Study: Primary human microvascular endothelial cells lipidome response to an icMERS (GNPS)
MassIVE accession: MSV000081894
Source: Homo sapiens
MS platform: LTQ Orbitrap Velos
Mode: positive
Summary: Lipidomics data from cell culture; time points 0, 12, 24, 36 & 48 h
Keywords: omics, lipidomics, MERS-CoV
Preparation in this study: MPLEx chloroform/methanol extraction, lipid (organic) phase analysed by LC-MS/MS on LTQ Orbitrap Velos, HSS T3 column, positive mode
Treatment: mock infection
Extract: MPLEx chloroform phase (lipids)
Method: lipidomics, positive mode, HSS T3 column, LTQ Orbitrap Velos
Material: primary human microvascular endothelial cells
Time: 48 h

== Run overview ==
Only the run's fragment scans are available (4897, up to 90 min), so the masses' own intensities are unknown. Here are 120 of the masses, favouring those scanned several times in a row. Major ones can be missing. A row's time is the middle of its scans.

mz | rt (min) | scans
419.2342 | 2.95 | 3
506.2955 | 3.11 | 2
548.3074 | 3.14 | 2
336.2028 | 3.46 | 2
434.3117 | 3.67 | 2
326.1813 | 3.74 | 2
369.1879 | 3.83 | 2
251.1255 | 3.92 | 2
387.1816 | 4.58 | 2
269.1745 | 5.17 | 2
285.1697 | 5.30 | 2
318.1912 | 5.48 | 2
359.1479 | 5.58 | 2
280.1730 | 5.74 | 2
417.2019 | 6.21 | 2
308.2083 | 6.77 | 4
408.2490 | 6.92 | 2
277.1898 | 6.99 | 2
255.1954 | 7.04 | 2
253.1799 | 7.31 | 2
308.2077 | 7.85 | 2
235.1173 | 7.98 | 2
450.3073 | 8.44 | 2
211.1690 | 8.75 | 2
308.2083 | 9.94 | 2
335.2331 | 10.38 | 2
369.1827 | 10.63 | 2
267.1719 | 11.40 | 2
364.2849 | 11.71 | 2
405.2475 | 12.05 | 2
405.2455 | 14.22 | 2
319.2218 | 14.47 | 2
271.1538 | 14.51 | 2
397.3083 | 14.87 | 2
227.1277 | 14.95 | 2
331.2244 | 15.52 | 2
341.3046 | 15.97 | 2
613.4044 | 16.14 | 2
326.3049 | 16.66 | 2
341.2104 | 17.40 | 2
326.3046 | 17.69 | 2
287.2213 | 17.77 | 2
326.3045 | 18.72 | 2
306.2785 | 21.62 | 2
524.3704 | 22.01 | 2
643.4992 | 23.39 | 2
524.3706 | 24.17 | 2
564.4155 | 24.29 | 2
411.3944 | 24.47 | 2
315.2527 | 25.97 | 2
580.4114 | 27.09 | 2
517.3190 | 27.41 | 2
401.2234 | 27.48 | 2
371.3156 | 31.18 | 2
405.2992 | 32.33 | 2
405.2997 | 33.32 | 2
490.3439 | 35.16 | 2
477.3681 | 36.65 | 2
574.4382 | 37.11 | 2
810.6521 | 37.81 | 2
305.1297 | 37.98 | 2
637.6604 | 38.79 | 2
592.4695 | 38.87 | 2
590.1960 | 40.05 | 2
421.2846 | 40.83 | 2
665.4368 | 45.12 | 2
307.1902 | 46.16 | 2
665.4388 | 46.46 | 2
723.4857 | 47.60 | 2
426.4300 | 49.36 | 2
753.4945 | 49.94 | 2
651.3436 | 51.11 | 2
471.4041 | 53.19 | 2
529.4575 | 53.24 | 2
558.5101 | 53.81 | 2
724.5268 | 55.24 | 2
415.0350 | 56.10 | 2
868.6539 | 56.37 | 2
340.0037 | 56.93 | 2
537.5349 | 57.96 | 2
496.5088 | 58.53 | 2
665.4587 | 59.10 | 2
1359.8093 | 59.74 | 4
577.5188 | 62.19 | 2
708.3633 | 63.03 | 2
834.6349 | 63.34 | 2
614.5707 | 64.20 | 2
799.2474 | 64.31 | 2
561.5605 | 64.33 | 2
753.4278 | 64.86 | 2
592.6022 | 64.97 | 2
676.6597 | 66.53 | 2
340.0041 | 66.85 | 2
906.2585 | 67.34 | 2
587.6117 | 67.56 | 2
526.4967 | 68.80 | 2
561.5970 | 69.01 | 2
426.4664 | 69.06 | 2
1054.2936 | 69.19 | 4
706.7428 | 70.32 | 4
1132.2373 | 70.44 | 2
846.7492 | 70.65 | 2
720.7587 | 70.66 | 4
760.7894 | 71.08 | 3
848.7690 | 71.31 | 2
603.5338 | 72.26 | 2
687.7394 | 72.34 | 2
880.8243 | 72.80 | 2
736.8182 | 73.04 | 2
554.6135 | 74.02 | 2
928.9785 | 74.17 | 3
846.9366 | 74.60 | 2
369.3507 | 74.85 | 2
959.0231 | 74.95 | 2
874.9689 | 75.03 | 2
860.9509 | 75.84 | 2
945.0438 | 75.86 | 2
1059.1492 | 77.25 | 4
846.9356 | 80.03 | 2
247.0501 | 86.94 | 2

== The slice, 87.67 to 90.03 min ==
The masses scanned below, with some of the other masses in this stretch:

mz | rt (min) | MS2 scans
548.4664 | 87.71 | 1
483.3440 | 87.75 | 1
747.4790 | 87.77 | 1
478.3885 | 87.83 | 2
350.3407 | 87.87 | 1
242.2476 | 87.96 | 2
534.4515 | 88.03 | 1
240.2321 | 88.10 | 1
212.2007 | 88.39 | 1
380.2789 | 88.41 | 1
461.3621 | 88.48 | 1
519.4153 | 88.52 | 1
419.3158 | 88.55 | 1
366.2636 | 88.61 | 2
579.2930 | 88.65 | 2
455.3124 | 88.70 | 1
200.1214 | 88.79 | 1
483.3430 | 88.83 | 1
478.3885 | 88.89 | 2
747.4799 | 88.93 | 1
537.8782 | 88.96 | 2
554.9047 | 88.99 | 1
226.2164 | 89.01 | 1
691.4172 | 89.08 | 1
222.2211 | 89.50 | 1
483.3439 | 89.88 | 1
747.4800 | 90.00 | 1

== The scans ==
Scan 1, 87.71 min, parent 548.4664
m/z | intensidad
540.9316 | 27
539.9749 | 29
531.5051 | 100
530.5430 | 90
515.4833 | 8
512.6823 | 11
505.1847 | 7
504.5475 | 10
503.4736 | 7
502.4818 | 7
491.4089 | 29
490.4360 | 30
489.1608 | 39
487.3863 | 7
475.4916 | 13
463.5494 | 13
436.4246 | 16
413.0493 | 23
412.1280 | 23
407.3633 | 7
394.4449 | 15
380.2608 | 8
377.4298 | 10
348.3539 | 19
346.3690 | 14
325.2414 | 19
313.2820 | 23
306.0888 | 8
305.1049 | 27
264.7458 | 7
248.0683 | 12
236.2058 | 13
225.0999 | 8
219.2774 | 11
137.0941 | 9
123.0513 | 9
Best ion formula, uncertain: C34H62NO4+. A better scan would help confirm this. Some main peaks are unassigned, so the spectrum may be mixed.

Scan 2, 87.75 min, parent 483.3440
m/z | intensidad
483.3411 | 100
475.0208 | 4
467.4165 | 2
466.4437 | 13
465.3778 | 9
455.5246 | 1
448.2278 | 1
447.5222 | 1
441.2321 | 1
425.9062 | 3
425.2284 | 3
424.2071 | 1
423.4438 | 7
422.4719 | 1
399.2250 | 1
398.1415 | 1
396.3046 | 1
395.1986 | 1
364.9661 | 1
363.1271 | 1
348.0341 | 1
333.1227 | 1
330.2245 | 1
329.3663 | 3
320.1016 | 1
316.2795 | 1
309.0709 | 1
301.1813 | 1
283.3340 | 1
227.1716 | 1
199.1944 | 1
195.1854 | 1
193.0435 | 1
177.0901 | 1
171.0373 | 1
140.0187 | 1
Best ion formula, uncertain: C29H48NaO4+. This ion alone may not settle the call.

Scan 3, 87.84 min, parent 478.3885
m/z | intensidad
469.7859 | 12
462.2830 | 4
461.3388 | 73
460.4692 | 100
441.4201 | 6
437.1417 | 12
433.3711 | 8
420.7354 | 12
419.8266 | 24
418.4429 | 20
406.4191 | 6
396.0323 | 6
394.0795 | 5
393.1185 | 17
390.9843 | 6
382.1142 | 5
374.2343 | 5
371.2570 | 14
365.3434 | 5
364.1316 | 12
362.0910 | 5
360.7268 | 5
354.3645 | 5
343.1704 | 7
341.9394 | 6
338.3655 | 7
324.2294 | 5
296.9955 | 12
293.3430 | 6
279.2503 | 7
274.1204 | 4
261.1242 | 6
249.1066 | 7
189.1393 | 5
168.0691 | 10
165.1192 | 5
Best ion formula, uncertain: C29H52NO4+. A better scan would help confirm this. Some main peaks are unassigned, so the spectrum may be mixed.

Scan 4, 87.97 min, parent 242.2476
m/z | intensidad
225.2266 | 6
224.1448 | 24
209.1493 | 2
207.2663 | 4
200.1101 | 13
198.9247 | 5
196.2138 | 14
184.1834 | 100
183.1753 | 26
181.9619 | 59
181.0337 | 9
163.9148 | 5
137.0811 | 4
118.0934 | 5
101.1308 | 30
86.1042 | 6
Best ion formula, uncertain: C15H32NO+. Some main peaks are unassigned, so the spectrum may be mixed.

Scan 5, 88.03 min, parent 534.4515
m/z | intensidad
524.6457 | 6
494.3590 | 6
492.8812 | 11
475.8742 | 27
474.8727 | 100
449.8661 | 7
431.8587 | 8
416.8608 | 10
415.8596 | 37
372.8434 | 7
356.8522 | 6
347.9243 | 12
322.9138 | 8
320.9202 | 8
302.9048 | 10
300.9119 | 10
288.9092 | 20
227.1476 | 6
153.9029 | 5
Best ion formula, uncertain: C33H60NO4+. A better scan would help confirm this.

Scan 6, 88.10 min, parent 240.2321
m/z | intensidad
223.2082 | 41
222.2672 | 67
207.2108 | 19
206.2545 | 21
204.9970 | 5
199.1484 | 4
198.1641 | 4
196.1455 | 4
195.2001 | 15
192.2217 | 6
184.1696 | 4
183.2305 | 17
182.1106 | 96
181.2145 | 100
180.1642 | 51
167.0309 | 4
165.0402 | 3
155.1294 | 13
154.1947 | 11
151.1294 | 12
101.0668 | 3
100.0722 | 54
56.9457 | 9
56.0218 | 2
Best ion formula, uncertain: C15H30NO+. A better scan would help confirm this. Some main peaks are unassigned, so the spectrum may be mixed.

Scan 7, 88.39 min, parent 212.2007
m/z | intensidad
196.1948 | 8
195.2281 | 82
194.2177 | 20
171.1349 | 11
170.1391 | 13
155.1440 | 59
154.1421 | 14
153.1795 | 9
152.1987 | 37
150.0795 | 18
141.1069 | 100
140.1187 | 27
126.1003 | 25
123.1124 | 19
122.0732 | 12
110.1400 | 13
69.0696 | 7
Best ion formula, uncertain: C13H26NO+. Some main peaks are unassigned, so the spectrum may be mixed.

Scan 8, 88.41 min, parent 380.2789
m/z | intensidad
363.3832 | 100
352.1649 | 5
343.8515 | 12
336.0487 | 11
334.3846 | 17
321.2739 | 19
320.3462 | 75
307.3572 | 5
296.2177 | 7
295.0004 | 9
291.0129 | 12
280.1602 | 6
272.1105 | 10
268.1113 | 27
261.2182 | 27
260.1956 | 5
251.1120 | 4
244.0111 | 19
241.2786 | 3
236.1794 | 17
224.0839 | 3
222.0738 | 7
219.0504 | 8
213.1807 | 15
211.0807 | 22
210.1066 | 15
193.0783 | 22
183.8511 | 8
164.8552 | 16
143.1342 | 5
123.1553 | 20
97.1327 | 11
Best ion formula, uncertain: C22H38NO4+. Some main peaks are unassigned, so the spectrum may be mixed.

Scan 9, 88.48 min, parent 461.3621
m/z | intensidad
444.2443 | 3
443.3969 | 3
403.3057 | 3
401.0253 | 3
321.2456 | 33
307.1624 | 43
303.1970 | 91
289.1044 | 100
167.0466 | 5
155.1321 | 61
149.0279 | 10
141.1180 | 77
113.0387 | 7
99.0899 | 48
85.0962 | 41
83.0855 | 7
By mass alone: 113.0387 C9H5+, 83.0855 C6H11+. Formula: undetermined. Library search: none.

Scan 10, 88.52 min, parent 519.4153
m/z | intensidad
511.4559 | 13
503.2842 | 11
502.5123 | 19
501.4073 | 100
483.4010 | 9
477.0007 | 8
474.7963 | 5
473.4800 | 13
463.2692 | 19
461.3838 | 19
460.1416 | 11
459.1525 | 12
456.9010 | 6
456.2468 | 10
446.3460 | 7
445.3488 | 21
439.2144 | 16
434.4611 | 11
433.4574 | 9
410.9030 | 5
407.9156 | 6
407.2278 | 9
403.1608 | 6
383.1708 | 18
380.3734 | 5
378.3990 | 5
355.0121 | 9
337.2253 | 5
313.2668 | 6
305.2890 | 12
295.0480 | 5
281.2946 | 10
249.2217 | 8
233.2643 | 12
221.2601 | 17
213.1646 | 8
Best ion formula, uncertain: C31H55N2O4+.

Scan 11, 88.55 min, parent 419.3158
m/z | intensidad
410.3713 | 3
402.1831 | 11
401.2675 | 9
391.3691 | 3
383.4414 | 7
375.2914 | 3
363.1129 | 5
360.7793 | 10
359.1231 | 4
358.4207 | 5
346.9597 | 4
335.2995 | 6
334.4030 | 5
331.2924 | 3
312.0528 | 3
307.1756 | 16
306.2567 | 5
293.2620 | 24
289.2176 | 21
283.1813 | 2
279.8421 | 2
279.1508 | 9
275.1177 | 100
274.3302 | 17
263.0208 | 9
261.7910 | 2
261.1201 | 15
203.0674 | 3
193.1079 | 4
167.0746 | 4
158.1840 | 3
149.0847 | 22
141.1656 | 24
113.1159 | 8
Best ion formula, uncertain: C26H43O4+. Some main peaks are unassigned, so the spectrum may be mixed.

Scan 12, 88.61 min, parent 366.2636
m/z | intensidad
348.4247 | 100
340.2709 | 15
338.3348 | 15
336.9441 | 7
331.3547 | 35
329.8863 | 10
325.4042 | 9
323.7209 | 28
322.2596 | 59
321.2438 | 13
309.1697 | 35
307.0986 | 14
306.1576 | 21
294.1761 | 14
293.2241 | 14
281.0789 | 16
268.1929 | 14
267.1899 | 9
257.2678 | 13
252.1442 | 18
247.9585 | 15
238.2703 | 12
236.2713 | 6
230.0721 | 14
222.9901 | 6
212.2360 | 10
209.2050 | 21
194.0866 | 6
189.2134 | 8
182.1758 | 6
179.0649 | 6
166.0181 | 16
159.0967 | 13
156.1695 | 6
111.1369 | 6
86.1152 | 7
Best ion formula, uncertain: C21H36NO4+. Some main peaks are unassigned, so the spectrum may be mixed.

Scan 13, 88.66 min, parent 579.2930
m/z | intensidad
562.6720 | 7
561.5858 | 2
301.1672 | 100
Best ion formula, uncertain: C32H44NaO8+. A better scan would help confirm this.

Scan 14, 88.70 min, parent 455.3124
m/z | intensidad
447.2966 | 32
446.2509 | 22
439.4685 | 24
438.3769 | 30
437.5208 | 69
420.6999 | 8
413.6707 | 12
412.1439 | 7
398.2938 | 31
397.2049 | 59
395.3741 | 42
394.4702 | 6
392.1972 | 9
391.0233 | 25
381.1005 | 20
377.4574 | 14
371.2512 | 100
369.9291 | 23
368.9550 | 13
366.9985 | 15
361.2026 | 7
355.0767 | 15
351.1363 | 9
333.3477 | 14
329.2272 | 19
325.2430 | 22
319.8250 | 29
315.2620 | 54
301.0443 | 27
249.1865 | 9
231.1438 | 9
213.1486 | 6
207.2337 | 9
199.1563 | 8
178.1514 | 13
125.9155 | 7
Best ion formula, uncertain: C27H44NaO4+. A better scan would help confirm this.

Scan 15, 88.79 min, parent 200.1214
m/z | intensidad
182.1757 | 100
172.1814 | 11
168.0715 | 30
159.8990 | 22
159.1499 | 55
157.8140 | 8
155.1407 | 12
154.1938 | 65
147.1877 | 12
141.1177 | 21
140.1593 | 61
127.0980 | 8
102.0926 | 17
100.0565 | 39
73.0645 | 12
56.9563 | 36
Formula: undetermined. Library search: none.

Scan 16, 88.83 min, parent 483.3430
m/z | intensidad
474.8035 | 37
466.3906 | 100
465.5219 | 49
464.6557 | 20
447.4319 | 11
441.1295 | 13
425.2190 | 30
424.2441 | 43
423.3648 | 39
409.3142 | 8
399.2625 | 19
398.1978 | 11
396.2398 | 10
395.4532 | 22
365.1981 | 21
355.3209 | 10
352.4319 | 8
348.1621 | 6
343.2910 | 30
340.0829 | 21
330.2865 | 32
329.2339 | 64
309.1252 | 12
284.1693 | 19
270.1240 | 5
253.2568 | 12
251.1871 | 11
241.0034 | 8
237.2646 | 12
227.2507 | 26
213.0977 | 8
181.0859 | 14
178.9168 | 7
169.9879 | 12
Best ion formula, uncertain: C29H48NaO4+. A better scan would help confirm this.

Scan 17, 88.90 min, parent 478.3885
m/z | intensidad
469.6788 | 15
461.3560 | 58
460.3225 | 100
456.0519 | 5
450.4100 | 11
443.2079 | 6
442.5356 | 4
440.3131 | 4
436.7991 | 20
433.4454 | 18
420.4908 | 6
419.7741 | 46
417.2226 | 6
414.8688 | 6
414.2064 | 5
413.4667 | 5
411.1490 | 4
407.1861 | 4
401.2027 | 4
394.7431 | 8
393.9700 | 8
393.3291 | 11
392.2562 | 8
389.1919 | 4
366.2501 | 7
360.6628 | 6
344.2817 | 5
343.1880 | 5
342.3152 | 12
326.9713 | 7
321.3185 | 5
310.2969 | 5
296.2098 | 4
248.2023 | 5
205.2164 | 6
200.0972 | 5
Best ion formula, uncertain: C29H52NO4+. A better scan would help confirm this. Some main peaks are unassigned, so the spectrum may be mixed.

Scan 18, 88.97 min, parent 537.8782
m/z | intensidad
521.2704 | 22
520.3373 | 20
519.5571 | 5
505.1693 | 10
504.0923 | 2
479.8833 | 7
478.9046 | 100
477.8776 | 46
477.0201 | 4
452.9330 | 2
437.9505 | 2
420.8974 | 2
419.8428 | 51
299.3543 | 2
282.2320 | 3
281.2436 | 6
Reads as inorganic or metal-containing ion. A better scan would help confirm this. (p = 0.78)

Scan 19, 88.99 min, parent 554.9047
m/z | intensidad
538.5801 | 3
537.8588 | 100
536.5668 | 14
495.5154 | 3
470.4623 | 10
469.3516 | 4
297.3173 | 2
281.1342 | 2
Reads as inorganic or metal-containing ion. (p = 0.80)

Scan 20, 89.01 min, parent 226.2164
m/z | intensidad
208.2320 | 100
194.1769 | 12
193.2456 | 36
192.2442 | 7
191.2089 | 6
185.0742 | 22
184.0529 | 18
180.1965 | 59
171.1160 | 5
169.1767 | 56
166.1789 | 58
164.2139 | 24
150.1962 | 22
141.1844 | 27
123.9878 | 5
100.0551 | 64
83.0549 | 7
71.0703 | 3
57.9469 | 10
Best ion formula, uncertain: C14H28NO+. This ion alone may not settle the call. Some main peaks are unassigned, so the spectrum may be mixed.

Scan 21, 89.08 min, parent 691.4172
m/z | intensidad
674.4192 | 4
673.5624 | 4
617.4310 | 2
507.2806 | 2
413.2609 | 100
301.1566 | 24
Best ion formula, uncertain: C40H60NaO8+. A better scan would help confirm this. Some main peaks are unassigned, so the spectrum may be mixed.

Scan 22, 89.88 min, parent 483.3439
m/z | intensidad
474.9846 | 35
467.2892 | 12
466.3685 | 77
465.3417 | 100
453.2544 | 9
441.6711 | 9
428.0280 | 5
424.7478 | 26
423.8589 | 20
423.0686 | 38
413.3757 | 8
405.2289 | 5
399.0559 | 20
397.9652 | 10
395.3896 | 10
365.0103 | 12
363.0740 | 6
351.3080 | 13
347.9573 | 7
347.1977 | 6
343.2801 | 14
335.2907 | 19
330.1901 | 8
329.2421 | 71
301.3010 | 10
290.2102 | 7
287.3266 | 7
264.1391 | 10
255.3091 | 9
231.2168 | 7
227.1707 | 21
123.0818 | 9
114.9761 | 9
Ion formula C29H48NaO4+; adduct and structure open. A better scan would help confirm this.

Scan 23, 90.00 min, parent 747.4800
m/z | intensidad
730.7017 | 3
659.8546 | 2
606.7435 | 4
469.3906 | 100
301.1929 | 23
Best ion formula, uncertain: C44H68NaO8+. (p = 0.61).
Peaks:
  469.3906 C28H53O5+

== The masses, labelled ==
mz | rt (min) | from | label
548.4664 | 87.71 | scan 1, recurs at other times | tentatively C34H62NO4+ (the spectrum may be mixed) (perhaps background, or a peak's tail)
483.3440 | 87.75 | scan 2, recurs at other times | tentatively C29H48NaO4+ (perhaps background, or a peak's tail)
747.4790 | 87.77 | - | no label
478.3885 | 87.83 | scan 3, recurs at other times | tentatively C29H52NO4+ (the spectrum may be mixed) (perhaps background, or a peak's tail)
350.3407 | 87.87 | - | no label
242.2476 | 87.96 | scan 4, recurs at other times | tentatively C15H32NO+ (the spectrum may be mixed) (perhaps background, or a peak's tail)
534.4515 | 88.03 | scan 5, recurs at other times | tentatively C33H60NO4+ (perhaps background, or a peak's tail)
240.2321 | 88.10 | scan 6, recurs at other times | tentatively C15H30NO+ (the spectrum may be mixed) (perhaps background, or a peak's tail)
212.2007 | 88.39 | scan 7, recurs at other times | tentatively C13H26NO+ (the spectrum may be mixed) (perhaps background, or a peak's tail)
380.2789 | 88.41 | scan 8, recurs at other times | tentatively C22H38NO4+ (the spectrum may be mixed) (perhaps background, or a peak's tail)
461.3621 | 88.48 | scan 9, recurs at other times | no label (perhaps background, or a peak's tail)
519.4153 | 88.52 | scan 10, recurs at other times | tentatively C31H55N2O4+ (perhaps background, or a peak's tail)
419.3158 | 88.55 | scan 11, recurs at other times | tentatively C26H43O4+ (the spectrum may be mixed) (perhaps background, or a peak's tail)
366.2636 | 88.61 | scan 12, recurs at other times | tentatively C21H36NO4+ (the spectrum may be mixed) (perhaps background, or a peak's tail)
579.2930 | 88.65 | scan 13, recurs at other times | tentatively C32H44NaO8+ (perhaps background, or a peak's tail)
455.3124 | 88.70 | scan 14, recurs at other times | tentatively C27H44NaO4+ (perhaps background, or a peak's tail)
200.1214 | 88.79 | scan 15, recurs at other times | no label (perhaps background, or a peak's tail)
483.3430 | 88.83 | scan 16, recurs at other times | tentatively C29H48NaO4+ (perhaps background, or a peak's tail)
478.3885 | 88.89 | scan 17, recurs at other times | tentatively C29H52NO4+ (the spectrum may be mixed) (perhaps background, or a peak's tail)
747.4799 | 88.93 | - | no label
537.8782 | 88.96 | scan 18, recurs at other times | probably an inorganic or metal-containing ion (perhaps background, or a peak's tail)
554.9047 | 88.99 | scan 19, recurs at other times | probably an inorganic or metal-containing ion (perhaps background, or a peak's tail)
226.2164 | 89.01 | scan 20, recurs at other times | tentatively C14H28NO+ (the spectrum may be mixed) (perhaps background, or a peak's tail)
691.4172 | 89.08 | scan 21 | tentatively C40H60NaO8+ (the spectrum may be mixed)
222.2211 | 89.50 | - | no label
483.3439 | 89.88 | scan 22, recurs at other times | probably C29H48NaO4+ (perhaps background, or a peak's tail)
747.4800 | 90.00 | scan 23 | tentatively C44H68NaO8+